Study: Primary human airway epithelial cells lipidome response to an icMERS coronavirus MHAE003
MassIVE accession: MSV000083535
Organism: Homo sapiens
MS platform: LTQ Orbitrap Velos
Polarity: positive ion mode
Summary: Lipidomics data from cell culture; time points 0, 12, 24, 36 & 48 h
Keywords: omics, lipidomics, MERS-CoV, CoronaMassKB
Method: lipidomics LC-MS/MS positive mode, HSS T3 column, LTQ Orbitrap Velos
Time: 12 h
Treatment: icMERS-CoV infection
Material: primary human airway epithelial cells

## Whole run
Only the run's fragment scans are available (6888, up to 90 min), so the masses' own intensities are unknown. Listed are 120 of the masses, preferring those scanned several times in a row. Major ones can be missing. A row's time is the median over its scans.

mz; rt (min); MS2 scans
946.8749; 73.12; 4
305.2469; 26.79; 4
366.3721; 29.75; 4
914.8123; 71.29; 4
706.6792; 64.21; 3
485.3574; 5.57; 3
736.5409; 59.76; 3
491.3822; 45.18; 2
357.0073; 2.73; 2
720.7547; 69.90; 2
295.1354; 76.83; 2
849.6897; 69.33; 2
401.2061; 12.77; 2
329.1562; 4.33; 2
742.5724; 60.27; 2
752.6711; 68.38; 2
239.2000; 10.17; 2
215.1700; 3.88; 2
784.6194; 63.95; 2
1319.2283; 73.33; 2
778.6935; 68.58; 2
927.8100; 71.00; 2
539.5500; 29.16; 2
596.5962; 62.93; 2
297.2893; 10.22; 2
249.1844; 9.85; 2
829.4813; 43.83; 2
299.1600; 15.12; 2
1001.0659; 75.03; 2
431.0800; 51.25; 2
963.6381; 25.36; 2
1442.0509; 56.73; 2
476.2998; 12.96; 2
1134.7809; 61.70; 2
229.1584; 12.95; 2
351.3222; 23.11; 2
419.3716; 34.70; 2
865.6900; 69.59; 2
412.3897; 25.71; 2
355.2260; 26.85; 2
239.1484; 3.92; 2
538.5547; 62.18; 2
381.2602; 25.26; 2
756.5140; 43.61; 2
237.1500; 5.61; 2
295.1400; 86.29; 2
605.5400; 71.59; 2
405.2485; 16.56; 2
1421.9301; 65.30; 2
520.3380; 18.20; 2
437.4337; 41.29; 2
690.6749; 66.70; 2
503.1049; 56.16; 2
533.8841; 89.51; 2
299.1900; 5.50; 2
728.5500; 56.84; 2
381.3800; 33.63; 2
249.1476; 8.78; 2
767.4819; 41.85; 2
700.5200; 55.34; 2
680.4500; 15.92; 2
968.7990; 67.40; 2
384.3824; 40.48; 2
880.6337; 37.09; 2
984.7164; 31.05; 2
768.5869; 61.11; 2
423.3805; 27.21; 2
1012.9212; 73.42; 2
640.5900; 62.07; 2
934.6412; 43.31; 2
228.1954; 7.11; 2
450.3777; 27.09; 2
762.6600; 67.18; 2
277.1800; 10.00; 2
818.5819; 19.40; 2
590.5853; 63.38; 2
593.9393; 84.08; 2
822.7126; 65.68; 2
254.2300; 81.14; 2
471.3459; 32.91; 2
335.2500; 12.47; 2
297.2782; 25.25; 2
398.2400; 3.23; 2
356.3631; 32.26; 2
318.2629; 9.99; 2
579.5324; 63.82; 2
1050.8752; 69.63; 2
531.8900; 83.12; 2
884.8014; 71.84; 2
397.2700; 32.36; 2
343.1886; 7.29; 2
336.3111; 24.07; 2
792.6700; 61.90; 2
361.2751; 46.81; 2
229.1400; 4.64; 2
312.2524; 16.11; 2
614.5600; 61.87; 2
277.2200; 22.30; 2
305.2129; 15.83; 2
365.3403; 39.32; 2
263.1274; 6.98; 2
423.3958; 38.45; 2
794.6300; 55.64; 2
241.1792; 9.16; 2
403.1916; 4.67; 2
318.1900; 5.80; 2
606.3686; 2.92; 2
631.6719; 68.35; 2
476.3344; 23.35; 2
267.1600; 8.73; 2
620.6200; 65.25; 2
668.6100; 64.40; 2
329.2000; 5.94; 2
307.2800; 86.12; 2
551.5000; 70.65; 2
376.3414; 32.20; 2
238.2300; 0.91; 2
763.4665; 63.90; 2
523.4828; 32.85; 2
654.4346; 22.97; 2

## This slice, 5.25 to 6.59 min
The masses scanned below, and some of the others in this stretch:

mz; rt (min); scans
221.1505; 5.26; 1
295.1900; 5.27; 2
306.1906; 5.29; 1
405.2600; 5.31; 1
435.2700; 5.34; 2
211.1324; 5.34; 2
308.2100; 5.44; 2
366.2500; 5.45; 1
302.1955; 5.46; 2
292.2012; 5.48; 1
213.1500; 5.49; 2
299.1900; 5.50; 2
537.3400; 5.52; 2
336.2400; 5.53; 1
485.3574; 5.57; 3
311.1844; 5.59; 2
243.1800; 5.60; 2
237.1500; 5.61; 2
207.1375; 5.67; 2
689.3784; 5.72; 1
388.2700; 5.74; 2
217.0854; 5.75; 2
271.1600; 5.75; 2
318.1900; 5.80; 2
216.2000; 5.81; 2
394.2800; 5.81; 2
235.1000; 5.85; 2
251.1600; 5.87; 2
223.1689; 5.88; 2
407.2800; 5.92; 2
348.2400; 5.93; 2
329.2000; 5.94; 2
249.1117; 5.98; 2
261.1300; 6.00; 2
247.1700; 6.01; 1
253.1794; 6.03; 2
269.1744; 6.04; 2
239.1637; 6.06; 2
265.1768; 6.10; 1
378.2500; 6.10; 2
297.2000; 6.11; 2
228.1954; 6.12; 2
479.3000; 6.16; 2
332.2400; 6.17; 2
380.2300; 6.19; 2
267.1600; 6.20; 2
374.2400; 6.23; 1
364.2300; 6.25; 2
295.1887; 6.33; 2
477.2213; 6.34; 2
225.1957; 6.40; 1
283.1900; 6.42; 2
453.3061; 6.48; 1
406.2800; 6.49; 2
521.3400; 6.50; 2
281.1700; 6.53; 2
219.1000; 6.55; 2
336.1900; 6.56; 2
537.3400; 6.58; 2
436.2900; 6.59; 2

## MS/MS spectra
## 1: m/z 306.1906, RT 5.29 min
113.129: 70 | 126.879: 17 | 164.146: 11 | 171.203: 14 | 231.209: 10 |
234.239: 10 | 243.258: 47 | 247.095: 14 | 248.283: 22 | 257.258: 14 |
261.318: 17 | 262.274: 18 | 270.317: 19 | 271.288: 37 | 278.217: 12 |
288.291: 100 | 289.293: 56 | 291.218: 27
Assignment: Unassigned.

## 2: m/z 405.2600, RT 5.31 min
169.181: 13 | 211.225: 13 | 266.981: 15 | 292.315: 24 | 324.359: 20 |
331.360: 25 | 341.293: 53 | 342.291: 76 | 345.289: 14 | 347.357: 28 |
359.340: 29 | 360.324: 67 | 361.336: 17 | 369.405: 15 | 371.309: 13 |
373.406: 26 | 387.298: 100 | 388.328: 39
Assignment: Ion formula probably C22H38NaO5+. Some main peaks are unassigned, so the spectrum may be mixed.

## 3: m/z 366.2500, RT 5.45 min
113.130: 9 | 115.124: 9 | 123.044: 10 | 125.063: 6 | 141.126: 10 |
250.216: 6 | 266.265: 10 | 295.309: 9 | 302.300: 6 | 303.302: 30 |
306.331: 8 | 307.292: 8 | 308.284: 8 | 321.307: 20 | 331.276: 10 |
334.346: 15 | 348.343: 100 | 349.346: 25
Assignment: By mass alone: 123.044 C7H7O2+, 115.124 C6H15N2+.

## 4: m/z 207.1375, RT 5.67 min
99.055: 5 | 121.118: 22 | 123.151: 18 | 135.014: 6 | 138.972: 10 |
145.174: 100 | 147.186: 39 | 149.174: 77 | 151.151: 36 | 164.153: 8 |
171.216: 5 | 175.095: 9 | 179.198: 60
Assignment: Ion formula C13H19O2+; adduct and structure open. This scan alone may not settle the call. Some main peaks are unassigned, so the spectrum may be mixed.

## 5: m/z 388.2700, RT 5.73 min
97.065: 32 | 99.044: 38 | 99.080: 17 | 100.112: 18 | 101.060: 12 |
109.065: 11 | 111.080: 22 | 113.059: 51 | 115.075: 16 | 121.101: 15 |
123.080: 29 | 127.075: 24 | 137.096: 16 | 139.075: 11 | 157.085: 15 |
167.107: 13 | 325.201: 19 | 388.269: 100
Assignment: Formula candidates: C20H38NO6+ 0.37. By mass alone: 121.101 C9H13+, 109.065 C7H9O+, 101.060 C5H9O2+, 100.112 C6H14N+.

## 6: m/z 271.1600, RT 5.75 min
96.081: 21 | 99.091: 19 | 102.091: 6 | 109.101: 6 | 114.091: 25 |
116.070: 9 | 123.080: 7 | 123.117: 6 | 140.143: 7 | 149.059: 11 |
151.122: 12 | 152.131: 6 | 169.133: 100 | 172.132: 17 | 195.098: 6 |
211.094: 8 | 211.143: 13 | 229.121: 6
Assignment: By mass alone: 151.122 C9H15N2+, 140.143 C9H18N+, 99.091 C5H11N2+, 96.081 C6H10N+.

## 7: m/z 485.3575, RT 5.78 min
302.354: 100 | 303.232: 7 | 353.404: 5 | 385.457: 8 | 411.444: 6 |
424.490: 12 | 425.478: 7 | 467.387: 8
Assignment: Ion formula probably C26H49N2O6+. This scan alone may not settle the call.

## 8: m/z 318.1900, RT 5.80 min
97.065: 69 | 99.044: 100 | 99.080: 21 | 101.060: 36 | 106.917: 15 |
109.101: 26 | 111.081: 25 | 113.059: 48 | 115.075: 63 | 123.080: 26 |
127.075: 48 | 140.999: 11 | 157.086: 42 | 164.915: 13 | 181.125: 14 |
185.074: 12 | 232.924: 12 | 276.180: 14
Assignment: Ion formula probably C15H28NO6+. (p = 0.87).
Peak formulas, by exact mass: 97.065 C6H9O+; 99.044 C5H7O2+; 99.080 C6H11O+; 101.060 C5H9O2+; 109.101 C8H13+; 111.081 C7H11O+; 113.059 C6H9O2+; 115.075 C6H11O2+; 123.080 C8H11O+; 127.075 C7H11O2+; 157.086 C8H13O3+; 276.180 C13H26NO5+ (loss of C2H2O)

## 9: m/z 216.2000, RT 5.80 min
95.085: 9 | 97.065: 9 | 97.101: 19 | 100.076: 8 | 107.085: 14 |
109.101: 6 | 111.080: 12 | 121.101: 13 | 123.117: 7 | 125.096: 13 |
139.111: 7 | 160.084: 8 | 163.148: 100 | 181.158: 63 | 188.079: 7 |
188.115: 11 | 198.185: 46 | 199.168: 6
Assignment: Unassigned.

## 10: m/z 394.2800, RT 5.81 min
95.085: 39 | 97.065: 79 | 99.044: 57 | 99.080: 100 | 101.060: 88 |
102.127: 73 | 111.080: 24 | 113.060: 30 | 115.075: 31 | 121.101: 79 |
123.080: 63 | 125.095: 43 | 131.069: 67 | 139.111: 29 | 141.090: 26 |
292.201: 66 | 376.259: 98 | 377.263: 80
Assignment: By mass alone: 121.101 C9H13+, 102.127 C6H16N+, 95.085 C7H11+.

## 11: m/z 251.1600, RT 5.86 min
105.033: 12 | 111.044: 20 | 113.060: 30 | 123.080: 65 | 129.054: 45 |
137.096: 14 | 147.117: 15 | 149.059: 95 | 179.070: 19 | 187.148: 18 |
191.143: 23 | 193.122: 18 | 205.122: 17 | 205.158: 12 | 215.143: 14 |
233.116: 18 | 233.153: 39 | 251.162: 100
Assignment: Formula candidates: C10H23N2O5+ 0.15.

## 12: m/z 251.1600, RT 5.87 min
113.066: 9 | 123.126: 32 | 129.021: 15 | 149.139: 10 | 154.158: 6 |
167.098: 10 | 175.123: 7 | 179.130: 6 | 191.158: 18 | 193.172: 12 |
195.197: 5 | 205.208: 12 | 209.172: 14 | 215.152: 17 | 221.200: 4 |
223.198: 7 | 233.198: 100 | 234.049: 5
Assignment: By mass alone: 149.139 C5H17N4O+.

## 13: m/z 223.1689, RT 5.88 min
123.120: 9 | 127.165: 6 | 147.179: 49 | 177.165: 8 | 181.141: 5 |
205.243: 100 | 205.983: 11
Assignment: Ion formula probably C14H23O2+. This scan alone may not settle the call. Some main peaks are unassigned, so the spectrum may be mixed.

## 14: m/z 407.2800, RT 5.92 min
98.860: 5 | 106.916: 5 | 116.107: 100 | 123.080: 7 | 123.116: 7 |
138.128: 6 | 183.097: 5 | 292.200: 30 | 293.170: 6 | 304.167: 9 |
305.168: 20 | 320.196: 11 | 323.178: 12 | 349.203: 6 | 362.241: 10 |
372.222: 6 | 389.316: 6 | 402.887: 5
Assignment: By mass alone: 138.128 C9H16N+, 123.116 C9H15+.

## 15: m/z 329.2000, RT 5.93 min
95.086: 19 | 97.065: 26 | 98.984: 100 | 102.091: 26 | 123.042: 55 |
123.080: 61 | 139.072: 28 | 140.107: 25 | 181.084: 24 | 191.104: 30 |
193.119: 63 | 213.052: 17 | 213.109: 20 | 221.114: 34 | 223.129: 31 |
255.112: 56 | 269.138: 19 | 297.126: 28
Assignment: By mass alone: 97.065 C6H9O+, 95.086 C7H11+.

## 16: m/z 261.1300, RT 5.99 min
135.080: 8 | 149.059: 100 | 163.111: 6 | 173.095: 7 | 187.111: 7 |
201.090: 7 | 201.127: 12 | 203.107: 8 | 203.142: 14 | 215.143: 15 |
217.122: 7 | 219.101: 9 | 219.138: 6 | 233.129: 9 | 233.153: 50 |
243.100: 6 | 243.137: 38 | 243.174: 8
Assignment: No confident match or formula.

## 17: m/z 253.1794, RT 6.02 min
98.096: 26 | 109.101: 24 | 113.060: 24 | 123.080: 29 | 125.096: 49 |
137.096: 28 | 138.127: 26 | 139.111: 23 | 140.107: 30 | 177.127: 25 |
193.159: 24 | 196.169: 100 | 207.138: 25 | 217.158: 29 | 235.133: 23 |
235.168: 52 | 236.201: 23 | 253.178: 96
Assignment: Likely formula C15H24O3 ([M+H]+, ion C15H25O3+). (p = 0.79).
Peak formulas, by exact mass: 109.101 C8H13+; 113.060 C6H9O2+; 123.080 C8H11O+; 125.096 C8H13O+; 137.096 C9H13O+; 139.111 C9H15O+; 177.127 C12H17O+ (loss of C3H8O2); 193.159 C13H21O+ (loss of C2H4O2); 207.138 C13H19O2+ (loss of C2H6O); 217.158 C15H21O+ (loss of 2 H2O); 235.168 C15H23O2+ (loss of H2O); 253.178 C15H25O3+ (precursor)

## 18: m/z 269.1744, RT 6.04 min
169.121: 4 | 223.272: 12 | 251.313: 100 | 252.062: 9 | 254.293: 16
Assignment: Ion formula C15H25O4+; adduct and structure open. This scan alone may not settle the call. Some main peaks are unassigned, so the spectrum may be mixed.

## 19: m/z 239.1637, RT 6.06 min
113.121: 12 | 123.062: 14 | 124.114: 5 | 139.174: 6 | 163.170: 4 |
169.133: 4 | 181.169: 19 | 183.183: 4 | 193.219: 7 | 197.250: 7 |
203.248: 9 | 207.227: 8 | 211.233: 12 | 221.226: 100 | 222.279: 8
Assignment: Ion formula C14H23O3+; adduct and structure open. This scan alone may not settle the call. Some main peaks are unassigned, so the spectrum may be mixed.

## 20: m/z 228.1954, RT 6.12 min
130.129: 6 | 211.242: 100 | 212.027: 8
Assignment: Ion formula C13H26NO2+; adduct and structure open. Some main peaks are unassigned, so the spectrum may be mixed.

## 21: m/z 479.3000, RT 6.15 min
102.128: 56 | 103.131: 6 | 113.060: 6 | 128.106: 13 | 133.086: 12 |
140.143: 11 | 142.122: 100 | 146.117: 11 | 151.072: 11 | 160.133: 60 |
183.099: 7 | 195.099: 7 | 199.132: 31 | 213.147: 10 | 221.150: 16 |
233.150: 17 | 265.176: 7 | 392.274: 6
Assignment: By mass alone: 140.143 C9H18N+, 113.060 C6H9O2+, 102.128 C6H16N+.

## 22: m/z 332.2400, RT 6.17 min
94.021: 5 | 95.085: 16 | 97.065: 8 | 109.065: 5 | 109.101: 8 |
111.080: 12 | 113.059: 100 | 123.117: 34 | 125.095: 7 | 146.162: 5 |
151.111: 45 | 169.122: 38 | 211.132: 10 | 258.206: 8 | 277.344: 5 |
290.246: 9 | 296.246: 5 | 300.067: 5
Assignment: Formula candidates: C17H34NO5+ 0.29. By mass alone: 123.117 C9H15+, 111.080 C7H11O+, 109.101 C8H13+, 97.065 C6H9O+, 95.085 C7H11+.

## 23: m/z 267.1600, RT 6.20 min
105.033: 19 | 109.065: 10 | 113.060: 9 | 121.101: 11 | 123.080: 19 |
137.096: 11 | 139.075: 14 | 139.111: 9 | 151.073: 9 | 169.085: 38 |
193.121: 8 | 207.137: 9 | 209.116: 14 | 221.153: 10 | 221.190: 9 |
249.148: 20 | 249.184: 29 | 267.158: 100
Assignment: Likely formula C15H22O4 ([M+H]+, ion C15H23O4+). (p = 0.85).
Peak formulas, by exact mass: 105.033 C7H5O+; 109.065 C7H9O+; 113.060 C6H9O2+; 121.101 C9H13+; 123.080 C8H11O+; 137.096 C9H13O+; 139.075 C8H11O2+; 139.111 C9H15O+; 169.085 C9H13O3+ (loss of C6H10O); 193.121 C12H17O2+ (loss of C3H6O2); 207.137 C13H19O2+ (loss of C2H4O2); 209.116 C12H17O3+ (loss of C3H6O); 221.153 C14H21O2+ (loss of CH2O2); 249.148 C15H21O3+ (loss of H2O); 267.158 C15H23O4+ (precursor)

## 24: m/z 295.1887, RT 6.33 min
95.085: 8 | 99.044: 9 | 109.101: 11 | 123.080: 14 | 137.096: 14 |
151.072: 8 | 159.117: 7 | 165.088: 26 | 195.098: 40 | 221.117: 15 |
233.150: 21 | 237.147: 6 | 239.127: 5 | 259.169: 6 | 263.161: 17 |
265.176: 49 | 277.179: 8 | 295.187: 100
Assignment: Mass differences fit H2O to 277.179, 2 H2O to 259.169, C4H8 to 239.127. By mass alone: 159.117 C12H15+, 109.101 C8H13+, 95.085 C7H11+.

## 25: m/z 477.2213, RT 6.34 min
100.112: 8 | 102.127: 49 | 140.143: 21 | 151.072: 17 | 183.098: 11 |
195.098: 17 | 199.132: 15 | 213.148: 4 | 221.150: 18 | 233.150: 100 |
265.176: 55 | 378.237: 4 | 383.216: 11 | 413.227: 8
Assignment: Formula candidates: C24H33N2O8+ 0.34. By mass alone: 140.143 C9H18N+, 102.127 C6H16N+, 100.112 C6H14N+.

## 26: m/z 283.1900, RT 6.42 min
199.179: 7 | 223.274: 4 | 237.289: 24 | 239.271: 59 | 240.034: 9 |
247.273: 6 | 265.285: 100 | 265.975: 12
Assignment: Ion formula probably C16H27O4+. This scan alone may not settle the call. Some main peaks are unassigned, so the spectrum may be mixed.

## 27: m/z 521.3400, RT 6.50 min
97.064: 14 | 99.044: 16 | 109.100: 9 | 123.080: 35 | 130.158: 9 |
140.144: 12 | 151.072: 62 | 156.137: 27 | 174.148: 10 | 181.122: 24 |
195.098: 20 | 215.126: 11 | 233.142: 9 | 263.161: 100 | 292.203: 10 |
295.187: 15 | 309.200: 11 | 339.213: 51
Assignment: By mass alone: 140.144 C9H18N+, 130.158 C8H20N+, 109.100 C8H13+.

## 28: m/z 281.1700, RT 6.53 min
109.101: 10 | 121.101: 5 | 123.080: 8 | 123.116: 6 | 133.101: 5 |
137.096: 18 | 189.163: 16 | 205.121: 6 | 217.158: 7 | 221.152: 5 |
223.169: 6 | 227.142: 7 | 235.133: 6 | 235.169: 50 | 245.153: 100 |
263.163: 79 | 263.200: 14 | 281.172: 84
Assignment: By mass alone: 123.116 C9H15+.

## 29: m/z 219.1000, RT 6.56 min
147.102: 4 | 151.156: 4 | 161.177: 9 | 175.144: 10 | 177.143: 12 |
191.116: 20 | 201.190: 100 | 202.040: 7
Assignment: Ion formula C13H15O3+; adduct and structure open. This scan alone may not settle the call. Some main peaks are unassigned, so the spectrum may be mixed.

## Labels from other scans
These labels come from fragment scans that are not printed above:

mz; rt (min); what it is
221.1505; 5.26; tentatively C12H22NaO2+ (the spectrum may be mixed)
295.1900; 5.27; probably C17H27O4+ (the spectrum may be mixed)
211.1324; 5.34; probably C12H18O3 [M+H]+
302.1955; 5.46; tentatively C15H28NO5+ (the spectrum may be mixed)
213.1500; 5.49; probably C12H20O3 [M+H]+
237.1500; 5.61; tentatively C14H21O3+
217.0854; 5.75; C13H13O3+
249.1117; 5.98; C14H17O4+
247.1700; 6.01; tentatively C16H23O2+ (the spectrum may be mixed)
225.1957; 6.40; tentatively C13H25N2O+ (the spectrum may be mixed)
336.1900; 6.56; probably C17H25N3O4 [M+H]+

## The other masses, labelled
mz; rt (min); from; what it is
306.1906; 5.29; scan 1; not assigned
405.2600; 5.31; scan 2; tentatively C22H38NaO5+ (the spectrum may be mixed)
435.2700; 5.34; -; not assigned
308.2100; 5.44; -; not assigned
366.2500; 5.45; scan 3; not assigned
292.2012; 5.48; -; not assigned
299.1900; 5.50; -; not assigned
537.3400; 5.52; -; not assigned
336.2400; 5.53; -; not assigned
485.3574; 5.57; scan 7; tentatively C26H49N2O6+
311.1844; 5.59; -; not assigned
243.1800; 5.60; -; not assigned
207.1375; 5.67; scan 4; probably C13H19O2+ (the spectrum may be mixed)
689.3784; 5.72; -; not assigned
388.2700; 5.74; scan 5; not assigned
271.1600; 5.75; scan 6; not assigned
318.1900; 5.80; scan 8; tentatively C15H28NO6+
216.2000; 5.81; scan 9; not assigned
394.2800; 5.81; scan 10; not assigned
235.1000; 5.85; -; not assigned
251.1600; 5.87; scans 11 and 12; not assigned
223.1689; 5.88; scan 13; tentatively C14H23O2+ (the spectrum may be mixed)
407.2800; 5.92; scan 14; not assigned
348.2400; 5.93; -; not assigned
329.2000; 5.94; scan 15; not assigned
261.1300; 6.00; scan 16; not assigned
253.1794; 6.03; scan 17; probably C15H24O3 [M+H]+
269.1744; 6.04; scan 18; probably C15H25O4+ (the spectrum may be mixed)
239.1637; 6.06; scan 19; probably C14H23O3+ (the spectrum may be mixed)
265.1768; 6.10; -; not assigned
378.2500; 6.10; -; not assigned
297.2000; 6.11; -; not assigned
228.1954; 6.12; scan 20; probably C13H26NO2+ (the spectrum may be mixed)
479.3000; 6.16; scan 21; not assigned
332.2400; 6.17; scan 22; not assigned
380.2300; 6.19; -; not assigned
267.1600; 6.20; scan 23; probably C15H22O4 [M+H]+
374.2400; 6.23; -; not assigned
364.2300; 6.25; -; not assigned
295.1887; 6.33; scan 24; not assigned
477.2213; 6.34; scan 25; not assigned
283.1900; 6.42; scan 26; tentatively C16H27O4+ (the spectrum may be mixed)
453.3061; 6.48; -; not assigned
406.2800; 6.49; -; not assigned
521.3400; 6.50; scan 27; not assigned
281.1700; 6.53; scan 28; not assigned
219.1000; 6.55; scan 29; probably C13H15O3+ (the spectrum may be mixed)
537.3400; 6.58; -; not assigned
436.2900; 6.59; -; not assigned